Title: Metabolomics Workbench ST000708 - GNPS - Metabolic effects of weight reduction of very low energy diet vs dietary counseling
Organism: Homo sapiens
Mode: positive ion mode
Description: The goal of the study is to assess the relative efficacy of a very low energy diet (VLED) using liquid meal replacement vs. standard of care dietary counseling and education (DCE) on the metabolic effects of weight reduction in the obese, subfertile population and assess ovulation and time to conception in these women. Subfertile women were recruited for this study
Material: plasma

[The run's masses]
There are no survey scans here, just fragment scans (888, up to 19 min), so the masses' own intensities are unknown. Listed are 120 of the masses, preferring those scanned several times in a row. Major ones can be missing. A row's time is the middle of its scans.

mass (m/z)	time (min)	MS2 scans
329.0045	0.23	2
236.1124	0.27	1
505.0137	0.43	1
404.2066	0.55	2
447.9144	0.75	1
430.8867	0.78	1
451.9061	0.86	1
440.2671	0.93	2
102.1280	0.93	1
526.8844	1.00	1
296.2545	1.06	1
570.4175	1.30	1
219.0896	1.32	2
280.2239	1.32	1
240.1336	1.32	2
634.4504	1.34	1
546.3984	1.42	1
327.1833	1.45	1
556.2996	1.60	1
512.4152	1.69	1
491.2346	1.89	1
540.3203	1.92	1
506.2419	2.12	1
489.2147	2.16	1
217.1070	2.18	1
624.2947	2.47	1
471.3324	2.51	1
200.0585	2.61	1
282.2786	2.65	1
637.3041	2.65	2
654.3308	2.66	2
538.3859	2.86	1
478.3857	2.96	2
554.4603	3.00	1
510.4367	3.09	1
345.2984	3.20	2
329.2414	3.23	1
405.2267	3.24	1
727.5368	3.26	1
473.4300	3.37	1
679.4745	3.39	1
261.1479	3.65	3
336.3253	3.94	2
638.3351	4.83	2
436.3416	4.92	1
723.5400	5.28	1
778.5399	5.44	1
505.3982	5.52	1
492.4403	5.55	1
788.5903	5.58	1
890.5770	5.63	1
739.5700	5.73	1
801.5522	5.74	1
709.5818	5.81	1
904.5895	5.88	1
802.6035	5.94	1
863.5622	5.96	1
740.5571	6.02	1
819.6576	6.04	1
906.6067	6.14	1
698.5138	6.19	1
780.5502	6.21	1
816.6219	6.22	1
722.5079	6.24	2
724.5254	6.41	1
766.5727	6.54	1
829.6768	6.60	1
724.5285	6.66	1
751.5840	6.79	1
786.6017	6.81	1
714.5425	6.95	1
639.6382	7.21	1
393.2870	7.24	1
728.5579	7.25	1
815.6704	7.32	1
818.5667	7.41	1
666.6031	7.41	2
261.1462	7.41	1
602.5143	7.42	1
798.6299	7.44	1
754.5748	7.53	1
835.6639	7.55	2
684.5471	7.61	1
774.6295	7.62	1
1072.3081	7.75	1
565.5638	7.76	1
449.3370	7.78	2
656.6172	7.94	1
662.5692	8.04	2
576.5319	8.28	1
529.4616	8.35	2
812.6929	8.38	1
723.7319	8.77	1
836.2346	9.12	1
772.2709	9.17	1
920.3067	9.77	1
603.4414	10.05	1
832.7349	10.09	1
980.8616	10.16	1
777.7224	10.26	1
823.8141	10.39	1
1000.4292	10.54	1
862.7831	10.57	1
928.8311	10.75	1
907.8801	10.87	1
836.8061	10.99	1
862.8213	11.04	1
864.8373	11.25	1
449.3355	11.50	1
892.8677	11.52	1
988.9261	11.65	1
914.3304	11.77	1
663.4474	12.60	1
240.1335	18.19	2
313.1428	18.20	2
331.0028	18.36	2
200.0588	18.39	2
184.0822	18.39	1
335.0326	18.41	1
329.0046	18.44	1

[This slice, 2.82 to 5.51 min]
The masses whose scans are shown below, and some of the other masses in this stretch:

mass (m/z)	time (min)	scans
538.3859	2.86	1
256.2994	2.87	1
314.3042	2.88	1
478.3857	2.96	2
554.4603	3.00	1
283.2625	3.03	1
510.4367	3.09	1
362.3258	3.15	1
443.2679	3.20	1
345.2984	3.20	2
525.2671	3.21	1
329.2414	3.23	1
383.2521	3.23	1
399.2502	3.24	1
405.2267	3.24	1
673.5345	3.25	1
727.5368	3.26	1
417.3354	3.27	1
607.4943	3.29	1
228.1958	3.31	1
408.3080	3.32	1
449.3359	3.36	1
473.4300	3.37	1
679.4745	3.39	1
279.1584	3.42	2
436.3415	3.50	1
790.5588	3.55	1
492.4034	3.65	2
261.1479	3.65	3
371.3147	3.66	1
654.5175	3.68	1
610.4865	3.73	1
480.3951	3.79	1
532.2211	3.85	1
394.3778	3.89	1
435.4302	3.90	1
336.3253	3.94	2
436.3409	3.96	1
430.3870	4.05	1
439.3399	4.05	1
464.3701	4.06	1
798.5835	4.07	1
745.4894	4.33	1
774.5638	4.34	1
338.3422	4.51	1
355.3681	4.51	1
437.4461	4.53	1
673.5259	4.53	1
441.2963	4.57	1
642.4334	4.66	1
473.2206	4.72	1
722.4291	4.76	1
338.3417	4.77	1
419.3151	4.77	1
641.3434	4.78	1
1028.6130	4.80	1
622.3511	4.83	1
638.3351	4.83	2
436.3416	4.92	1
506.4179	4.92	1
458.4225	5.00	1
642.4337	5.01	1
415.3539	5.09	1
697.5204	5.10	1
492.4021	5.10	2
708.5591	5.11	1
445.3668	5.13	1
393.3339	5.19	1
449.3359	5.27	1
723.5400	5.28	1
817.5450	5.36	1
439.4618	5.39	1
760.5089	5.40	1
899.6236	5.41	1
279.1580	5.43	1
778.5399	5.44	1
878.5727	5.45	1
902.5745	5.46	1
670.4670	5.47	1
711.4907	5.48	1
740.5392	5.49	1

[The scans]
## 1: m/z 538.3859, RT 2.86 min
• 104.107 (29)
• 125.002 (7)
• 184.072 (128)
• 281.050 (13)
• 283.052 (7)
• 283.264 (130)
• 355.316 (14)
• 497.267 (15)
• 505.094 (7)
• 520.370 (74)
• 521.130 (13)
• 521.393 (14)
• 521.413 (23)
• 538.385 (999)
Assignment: Lipid: LPC 19:0 (C27H56NO7P, [M+H]+).
Assigned peaks: 104.107 = C5H14NO+; 184.072 = C5H15NO4P+; 538.385 = precursor

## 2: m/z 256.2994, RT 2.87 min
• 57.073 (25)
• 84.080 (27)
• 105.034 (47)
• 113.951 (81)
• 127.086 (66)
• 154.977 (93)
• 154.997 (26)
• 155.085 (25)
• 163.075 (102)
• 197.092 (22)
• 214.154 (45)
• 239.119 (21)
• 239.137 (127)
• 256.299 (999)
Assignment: Unknown.

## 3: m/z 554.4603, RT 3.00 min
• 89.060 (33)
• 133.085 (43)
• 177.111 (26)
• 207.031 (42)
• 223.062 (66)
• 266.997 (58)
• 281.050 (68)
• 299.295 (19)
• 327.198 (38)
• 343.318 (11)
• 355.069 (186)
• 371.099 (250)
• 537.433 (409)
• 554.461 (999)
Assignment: Losses from the precursor: NH3 to 537.433. Low-mass fragments fit 89.060 C4H9O2+.

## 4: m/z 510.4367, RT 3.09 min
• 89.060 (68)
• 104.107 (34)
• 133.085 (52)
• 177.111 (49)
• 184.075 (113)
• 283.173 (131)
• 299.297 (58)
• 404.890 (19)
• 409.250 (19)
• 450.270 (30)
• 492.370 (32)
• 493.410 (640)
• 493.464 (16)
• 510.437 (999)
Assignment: C27H60NO7+; most likely C27H56O7 as [M+NH4]+. No structure assigned. Confidence 0.97. Likely class: Organooxygen compounds.
Ranked candidates for C27H56O7 [M+NH4]+: CCCCCCCCCCCCCCCOCCOCCOCCOCCOCCOCCO (0.51); not listed (0.49)
Assigned peaks: 283.173 = C12H27O7+; 493.410 = C27H57O7+ loss of NH3; 510.437 = precursor

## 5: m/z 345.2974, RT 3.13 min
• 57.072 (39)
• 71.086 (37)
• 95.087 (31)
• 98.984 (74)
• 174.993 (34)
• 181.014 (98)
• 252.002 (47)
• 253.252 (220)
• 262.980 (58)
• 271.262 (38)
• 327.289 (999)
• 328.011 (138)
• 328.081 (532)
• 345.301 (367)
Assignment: C20H41O4+; most likely C20H40O4 as [M+H]+. No structure assigned. This scan alone may not settle the call. Confidence 0.82.
Assigned peaks: 253.252 = C17H33O+ loss of C3H8O3; 327.289 = C20H39O3+ loss of H2O; 345.301 = precursor

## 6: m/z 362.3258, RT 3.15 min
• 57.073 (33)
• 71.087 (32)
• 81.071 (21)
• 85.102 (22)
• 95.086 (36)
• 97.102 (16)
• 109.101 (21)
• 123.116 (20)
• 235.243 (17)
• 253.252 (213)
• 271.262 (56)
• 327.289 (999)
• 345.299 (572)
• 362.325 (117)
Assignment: Appears at about the same time as scan 5, and the two masses fit one molecule, C20H40O4, as [M+H]+ there and [M+NH4]+ here. Probably MG 17:0, C20H40O4, as [M+NH4]+. Confidence 0.83.
Assigned peaks: 253.252 = C17H33O+; 271.262 = C17H35O2+ loss of C3H9NO2; 327.289 = C20H39O3+ loss of H2O + NH3; 345.299 = C20H41O4+ loss of NH3; 362.325 = precursor

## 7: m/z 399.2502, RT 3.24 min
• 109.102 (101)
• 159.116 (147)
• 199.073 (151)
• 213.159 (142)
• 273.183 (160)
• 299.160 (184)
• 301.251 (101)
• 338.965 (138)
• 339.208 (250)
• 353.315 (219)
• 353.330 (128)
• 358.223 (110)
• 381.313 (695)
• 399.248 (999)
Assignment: Best ion formula, uncertain: C18H40O7P+.

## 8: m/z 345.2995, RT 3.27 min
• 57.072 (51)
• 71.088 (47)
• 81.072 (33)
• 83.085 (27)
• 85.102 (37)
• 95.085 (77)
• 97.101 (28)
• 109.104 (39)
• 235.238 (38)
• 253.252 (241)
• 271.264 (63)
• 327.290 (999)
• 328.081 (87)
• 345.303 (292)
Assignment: Comes out with scan 6, and the two masses fit one molecule, C20H40O4, as [M+NH4]+ there and [M+H]+ here. A weak lead: MG 17:0, C20H40O4, [M+H]+. Confidence 0.62.
Assigned peaks: 95.085 = C7H11+; 253.252 = C17H33O+ loss of C3H8O3; 271.264 = C17H35O2+ loss of C3H6O2; 327.290 = C20H39O3+ loss of H2O; 345.303 = precursor

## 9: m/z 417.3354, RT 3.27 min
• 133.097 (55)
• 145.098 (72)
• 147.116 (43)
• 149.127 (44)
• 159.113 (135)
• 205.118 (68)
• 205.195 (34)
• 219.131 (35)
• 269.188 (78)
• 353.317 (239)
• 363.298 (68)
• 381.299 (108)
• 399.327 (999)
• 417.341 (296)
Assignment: The ion is C27H45O3+. Confidence 0.97.
Assigned peaks: 147.116 = C11H15+; 353.317 = C26H41+ loss of CH2O2 + H2O; 399.327 = C27H43O2+ loss of H2O

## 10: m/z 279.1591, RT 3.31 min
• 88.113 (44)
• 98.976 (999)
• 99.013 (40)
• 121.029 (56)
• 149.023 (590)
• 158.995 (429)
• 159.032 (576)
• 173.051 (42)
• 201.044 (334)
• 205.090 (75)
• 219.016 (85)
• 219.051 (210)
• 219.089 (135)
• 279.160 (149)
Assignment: Reads as calcium adduct ion (CaC10H27N2O4+). Confidence 0.73.

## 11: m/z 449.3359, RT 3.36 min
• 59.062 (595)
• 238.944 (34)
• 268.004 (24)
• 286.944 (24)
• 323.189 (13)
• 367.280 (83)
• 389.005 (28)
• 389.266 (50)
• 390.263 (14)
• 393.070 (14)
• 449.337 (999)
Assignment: The ion is C26H45N2O4+. This ion alone may not settle the call.

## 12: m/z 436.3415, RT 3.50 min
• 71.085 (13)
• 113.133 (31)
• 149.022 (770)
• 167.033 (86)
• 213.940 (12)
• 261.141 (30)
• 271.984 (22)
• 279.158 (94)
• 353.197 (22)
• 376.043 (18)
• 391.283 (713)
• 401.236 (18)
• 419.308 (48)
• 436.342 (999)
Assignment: C26H46NO4+; most likely C26H42O4 as [M+NH4]+. No structure assigned. Confidence 0.94. Likely class: Benzene and substituted derivatives.
Assigned peaks: 149.022 = C8H5O3+; 167.033 = C8H7O4+; 279.158 = C16H23O4+ loss of C10H23N; 391.283 = C24H39O4+ loss of C2H7N; 436.342 = precursor

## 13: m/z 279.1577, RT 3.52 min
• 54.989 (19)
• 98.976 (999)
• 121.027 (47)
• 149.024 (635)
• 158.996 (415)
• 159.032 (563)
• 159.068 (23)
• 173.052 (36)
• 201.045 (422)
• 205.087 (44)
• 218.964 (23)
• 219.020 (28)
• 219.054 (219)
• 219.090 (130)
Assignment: Best ion formula, uncertain: C16H23O4+. May be an in-source fragment. Much of the strong signal is not assigned to this ion.

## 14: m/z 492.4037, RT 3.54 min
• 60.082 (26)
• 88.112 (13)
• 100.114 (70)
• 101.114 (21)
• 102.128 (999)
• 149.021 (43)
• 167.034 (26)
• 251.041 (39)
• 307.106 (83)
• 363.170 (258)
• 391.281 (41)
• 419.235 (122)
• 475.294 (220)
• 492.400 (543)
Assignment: Best ion formula, uncertain: C30H54NO4+. This spectrum alone may not be enough to confirm it. Confidence 0.70.
Assigned peaks: 391.281 = C24H39O4+ loss of C6H15N; 492.400 = precursor

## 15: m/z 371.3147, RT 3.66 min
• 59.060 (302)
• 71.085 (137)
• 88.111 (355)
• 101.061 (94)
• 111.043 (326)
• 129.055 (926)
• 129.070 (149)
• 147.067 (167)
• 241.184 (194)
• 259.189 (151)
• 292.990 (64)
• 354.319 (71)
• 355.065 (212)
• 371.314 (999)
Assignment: C22H43O4+; most likely C22H42O4 as [M+H]+. No structure assigned. Confidence 0.97. Likely class: Fatty Acyls.
Assigned peaks: 71.085 = C5H11+; 111.043 = C6H7O2+; 129.055 = C6H9O3+; 129.070 = C10H9+; 259.189 = C14H27O4+ loss of C8H16; 371.314 = precursor

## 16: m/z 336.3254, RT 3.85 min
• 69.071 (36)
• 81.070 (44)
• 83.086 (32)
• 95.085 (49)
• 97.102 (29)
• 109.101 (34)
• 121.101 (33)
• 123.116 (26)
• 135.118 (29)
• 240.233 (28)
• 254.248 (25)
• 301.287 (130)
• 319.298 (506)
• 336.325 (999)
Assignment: The ion is C22H42NO+. Confidence 0.99.
Assigned peaks: 81.070 = C6H9+; 95.085 = C7H11+; 97.102 = C7H13+; 109.101 = C8H13+; 121.101 = C9H13+; 123.116 = C9H15+; 240.233 = C15H30NO+ loss of C7H12; 254.248 = C16H32NO+ loss of C6H10; 301.287 = C22H37+ loss of H2O + NH3; 319.298 = C22H39O+ loss of NH3; 336.325 = precursor

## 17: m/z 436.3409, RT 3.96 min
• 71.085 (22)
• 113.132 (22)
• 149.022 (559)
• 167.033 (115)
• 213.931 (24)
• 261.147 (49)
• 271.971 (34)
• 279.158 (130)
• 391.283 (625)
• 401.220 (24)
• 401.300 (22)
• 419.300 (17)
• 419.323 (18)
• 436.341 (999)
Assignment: C26H46NO4+; most likely C26H42O4 as [M+NH4]+. No structure assigned. Confidence 0.93. Likely class: Benzene and substituted derivatives.
Assigned peaks: 149.022 = C8H5O3+; 167.033 = C8H7O4+; 279.158 = C16H23O4+ loss of C10H23N; 391.283 = C24H39O4+ loss of C2H7N; 436.341 = precursor

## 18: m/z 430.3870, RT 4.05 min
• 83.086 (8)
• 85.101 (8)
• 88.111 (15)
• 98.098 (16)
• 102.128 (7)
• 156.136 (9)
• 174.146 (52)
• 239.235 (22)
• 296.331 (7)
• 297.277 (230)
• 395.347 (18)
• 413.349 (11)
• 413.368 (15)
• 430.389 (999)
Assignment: The ion is C25H52NO4+. Confidence 1.00. Likely class: Fatty Acyls.
Assigned peaks: 239.235 = C16H31O+ loss of C9H21NO3; 297.277 = C19H37O2+ loss of C6H15NO2; 430.389 = precursor

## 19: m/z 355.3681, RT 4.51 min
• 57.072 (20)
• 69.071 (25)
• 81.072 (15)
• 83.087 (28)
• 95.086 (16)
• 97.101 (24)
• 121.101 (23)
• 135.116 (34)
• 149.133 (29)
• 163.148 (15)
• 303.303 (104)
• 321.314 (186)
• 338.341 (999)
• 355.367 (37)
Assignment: Best ion formula, uncertain: C22H47N2O+. Confidence 0.81.
Assigned peaks: 338.341 = C22H44NO+ loss of NH3; 355.367 = precursor

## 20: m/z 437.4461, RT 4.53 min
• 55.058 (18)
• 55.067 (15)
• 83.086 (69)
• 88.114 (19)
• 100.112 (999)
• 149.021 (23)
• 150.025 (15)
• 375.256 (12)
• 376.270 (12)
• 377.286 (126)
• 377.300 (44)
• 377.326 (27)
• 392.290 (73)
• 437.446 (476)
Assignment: C28H57N2O+; most likely C28H56N2O as [M+H]+. No structure assigned. Confidence 0.95.
Assigned peaks: 83.086 = C6H11+; 100.112 = C6H14N+; 437.446 = precursor

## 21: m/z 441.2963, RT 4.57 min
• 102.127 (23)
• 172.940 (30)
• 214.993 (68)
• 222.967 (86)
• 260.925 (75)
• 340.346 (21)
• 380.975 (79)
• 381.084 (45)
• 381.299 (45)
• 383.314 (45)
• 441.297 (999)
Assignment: Best ion formula, uncertain: C26H42NaO4+. This ion alone may not settle the call.

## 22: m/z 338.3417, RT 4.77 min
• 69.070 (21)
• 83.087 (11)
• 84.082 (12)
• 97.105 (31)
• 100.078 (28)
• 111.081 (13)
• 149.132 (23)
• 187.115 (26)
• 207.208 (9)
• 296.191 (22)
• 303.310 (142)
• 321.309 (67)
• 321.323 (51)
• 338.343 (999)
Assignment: The ion is C22H44NO+.

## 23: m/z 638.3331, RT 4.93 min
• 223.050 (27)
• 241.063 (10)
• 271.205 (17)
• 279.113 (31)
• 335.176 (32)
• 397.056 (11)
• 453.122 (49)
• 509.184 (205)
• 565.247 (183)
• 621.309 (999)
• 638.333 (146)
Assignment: Best ion formula, uncertain: C33H54NO7P2+. Confidence 0.59.
Ranked candidates for C33H50O7P2 [M+NH4]+: CC(C)(C)c1ccc(OP2OCC3(CO2)COP(=O)(Oc2ccc(C(C)(C)C)cc2C(C)(C)C)OC3)c(C(C)(C)C)c1 (0.39); not listed (0.61)
Assigned peaks: 453.122 = C21H27O7P2+ loss of C12H27N; 509.184 = C25H35O7P2+ loss of C8H19N; 565.247 = C29H43O7P2+ loss of C4H11N; 621.309 = C33H51O7P2+ loss of NH3; 638.333 = precursor

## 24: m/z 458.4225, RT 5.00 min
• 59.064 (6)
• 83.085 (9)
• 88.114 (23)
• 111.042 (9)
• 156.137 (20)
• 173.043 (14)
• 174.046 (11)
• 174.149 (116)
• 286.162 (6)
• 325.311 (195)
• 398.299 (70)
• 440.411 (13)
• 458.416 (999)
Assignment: C27H56NO4+; most likely C27H55NO4 as [M+H]+. No structure assigned. Confidence 0.90. Likely class: Fatty Acyls.
Ranked candidates for C27H55NO4 [M+H]+: CCCCCCCCCCCCCCCCCC(=O)OC(C)CN(CC(C)O)CC(C)O (in silico) (0.10); not listed (0.90)
Assigned peaks: 83.085 = C6H11+; 156.137 = C9H18NO+; 174.149 = C9H20NO2+; 325.311 = C21H41O2+ loss of C6H15NO2; 440.411 = C27H54NO3+ loss of H2O; 458.416 = precursor

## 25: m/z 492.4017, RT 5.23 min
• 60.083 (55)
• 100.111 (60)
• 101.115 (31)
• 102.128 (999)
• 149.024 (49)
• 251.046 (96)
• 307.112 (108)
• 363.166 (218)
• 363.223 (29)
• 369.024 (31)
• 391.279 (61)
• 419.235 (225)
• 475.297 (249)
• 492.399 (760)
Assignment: Low-mass fragments fit 102.128 C6H16N+, 100.111 C6H14N+.

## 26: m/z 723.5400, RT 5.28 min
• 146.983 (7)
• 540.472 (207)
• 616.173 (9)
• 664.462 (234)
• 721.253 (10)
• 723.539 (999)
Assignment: A weak lead: SM 34:2;O2, C39H77N2O6P, [M+Na]+. Confidence 0.55.
Assigned peaks: 540.472 = C34H63NNaO2+ loss of C5H14NO4P; 664.462 = C36H68NNaO6P+ loss of C3H9N; 723.539 = precursor

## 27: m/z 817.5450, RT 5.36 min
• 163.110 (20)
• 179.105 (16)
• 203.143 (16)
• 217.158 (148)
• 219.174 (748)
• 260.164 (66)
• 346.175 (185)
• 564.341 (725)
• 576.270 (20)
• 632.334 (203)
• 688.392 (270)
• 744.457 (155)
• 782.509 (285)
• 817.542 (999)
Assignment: C48H73N4O7+; most likely C48H69N3O7 as [M+NH4]+. No structure assigned. Confidence 0.74. Likely class: Benzene and substituted derivatives.
Ranked candidates for C48H69N3O7 [M+NH4]+: CC(C)(C)c1cc(Cn2c(=O)n(Cc3cc(C(C)(C)C)c(O)c(C(C)(C)C)c3)c(=O)n(C(O)c3cc(C(C)(C)C)c(O)c(C(C)(C)C)c3)c2=O)cc(C(C)(C)C)c1O (in silico) (0.12); CC(C)(C)c1cc(Cn2c(=O)n(Cc3cc(C(C)(C)C)c(O)c(C(C)(C)C)c3)c(=O)n(Cc3cc(C(C)(C)C)c(O)c(C(C)(C)CO)c3)c2=O)cc(C(C)(C)C)c1O (in silico) (0.04); not listed (0.84)
Assigned peaks: 217.158 = C15H21O+; 219.174 = C15H23O+; 260.164 = C16H22NO2+; 346.175 = C18H24N3O4+; 564.341 = C33H46N3O5+; 632.334 = C36H46N3O7+ loss of C12H27N; 688.392 = C40H54N3O7+ loss of C8H19N; 744.457 = C44H62N3O7+ loss of C4H11N; 782.509 = C48H68N3O6+ loss of H2O + NH3; 817.542 = precursor

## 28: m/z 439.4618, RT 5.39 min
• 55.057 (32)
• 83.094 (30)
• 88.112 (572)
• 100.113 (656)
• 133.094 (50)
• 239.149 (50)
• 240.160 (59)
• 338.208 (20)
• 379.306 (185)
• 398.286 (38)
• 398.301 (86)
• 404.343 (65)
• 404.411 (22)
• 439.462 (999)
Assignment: Best ion formula, uncertain: C28H59N2O+. Confidence 0.56.
Assigned peaks: 88.112 = C5H14N+; 100.113 = C6H14N+; 439.462 = precursor

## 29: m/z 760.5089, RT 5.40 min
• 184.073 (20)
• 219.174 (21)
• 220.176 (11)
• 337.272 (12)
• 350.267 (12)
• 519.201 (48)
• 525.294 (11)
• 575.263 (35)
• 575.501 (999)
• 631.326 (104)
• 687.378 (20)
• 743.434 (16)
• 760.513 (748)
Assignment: Fragments are those of a phosphatidylserine. Mass fits PS 34:2, C40H74NO10P, as [M+H]+.
Assigned peaks: 575.501 = C37H67O4+ loss of C3H8NO6P; 760.513 = precursor

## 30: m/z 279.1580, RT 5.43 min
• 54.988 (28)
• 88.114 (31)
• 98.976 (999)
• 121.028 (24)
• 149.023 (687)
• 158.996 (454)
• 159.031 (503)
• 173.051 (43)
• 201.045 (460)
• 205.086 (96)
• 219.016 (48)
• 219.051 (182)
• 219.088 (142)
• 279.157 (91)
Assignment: Reads as calcium adduct ion (CaC10H27N2O4+). Confidence 0.73.

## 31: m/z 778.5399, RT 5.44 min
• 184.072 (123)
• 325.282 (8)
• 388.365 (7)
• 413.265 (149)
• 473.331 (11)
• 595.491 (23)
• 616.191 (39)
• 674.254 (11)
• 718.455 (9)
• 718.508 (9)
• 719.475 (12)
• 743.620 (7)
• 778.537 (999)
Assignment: Lipid: PC 36:6 (C44H76NO8P, [M+H]+).
Assigned peaks: 778.537 = precursor

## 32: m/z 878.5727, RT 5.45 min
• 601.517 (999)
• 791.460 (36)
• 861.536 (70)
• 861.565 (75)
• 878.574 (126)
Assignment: C45H85NO13P+; most likely C45H81O13P as [M+NH4]+. No structure assigned. Confidence 1.00. Likely class: Glycerophospholipids.
Assigned peaks: 601.517 = C39H69O4+; 878.574 = precursor

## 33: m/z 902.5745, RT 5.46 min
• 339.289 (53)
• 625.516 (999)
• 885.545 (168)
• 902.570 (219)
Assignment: C47H85NO13P+; most likely C47H81O13P as [M+NH4]+. No structure assigned. Confidence 1.00. Likely class: Glycerophospholipids.
Assigned peaks: 339.289 = C21H39O3+; 885.545 = C47H82O13P+ loss of NH3; 902.570 = precursor

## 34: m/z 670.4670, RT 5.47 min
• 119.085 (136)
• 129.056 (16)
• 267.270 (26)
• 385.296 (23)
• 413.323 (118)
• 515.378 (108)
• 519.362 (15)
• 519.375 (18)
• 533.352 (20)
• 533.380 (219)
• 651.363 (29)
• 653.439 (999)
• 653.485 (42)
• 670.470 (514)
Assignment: C40H64NO7+; most likely C40H60O7 as [M+NH4]+. No structure assigned. Confidence 0.79.
Assigned peaks: 119.085 = C9H11+; 413.323 = C24H45O5+; 533.380 = C32H53O6+ loss of C8H11NO; 653.439 = C40H61O7+ loss of NH3; 670.470 = precursor

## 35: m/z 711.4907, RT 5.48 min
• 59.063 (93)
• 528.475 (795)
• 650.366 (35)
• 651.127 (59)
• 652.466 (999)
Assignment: Best ion formula, uncertain: C42H67N2O7+. This ion alone may not settle the call. Confidence 0.71.
Assigned peaks: 528.475 = C35H62NO2+ loss of C7H5NO5; 652.466 = C41H64O6+•

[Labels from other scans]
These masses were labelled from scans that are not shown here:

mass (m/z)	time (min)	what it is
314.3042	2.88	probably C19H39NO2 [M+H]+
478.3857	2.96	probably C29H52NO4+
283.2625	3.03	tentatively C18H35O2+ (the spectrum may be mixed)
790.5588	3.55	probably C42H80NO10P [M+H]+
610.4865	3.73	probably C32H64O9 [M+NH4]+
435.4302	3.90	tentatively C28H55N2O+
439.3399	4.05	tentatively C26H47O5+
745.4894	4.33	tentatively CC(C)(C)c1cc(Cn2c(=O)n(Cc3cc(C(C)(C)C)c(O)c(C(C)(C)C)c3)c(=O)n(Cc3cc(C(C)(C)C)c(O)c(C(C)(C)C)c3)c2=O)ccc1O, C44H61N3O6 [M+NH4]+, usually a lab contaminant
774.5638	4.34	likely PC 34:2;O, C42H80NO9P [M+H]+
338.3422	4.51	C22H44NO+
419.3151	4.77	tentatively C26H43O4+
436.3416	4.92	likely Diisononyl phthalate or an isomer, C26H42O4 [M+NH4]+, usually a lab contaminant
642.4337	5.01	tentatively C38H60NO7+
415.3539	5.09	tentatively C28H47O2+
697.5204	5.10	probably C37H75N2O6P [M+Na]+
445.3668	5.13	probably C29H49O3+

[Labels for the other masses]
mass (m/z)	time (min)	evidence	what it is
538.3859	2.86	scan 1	LPC 19:0, C27H56NO7P [M+H]+
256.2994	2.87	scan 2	unlabelled
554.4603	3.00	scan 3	unlabelled
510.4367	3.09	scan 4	probably C27H56O7 [M+NH4]+
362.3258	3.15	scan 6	likely MG 17:0, C20H40O4 [M+NH4]+
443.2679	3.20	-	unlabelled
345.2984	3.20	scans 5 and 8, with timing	probably [M+H]+ of the molecule that gives 362.3258 (likely MG 17:0)
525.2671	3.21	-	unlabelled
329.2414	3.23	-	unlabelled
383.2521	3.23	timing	probably [M+K]+ of the molecule that gives 362.3258 (likely MG 17:0)
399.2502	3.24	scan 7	tentatively C18H40O7P+
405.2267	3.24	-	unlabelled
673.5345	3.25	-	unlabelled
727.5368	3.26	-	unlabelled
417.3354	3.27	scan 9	C27H45O3+
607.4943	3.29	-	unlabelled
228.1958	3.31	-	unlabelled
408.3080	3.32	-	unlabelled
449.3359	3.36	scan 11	probably C26H45N2O4+
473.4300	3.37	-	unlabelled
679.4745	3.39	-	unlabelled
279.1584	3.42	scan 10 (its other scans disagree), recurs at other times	probably a calcium adduct ion (perhaps background, or a peak's tail)
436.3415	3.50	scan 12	probably C26H42O4 [M+NH4]+
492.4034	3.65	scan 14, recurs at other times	tentatively C30H54NO4+ (perhaps background, or a peak's tail)
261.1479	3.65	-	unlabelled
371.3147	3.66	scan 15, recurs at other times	probably C22H42O4 [M+H]+ (perhaps background, or a peak's tail)
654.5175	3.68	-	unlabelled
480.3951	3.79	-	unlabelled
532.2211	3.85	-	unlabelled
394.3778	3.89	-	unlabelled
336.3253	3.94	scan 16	C22H42NO+
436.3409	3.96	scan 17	probably C26H42O4 [M+NH4]+
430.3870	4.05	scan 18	C25H52NO4+
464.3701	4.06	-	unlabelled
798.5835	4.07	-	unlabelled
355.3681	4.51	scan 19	tentatively C22H47N2O+
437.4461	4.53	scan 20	probably C28H56N2O [M+H]+
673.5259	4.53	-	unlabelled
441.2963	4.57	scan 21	tentatively C26H42NaO4+
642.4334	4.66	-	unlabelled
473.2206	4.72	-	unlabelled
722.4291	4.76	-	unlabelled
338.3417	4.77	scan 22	probably C22H44NO+
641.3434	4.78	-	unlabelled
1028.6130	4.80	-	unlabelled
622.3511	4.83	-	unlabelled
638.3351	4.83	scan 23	tentatively C33H54NO7P2+
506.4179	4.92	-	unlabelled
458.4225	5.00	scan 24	probably C27H55NO4 [M+H]+
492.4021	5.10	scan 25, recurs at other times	unlabelled (perhaps background, or a peak's tail)
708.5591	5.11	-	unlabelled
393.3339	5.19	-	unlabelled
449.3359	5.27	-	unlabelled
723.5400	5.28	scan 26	tentatively SM 34:2;O2, C39H77N2O6P [M+Na]+
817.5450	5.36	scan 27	probably C48H69N3O7 [M+NH4]+
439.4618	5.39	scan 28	tentatively C28H59N2O+
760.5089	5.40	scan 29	PS 34:2, C40H74NO10P [M+H]+
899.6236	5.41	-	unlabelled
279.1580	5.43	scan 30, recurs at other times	probably a calcium adduct ion (perhaps background, or a peak's tail)
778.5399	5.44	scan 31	PC 36:6, C44H76NO8P [M+H]+
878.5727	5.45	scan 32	probably C45H81O13P [M+NH4]+
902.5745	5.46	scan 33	probably C47H81O13P [M+NH4]+
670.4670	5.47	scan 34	probably C40H60O7 [M+NH4]+
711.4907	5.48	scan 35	tentatively C42H67N2O7+
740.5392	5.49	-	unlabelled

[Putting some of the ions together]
- At 3.15 min, 3 masses probably come from one molecule, likely MG 17:0 (C20H40O4): 362.3258 [M+NH4]+, 345.2984 [M+H]+ and 383.2521 [M+K]+.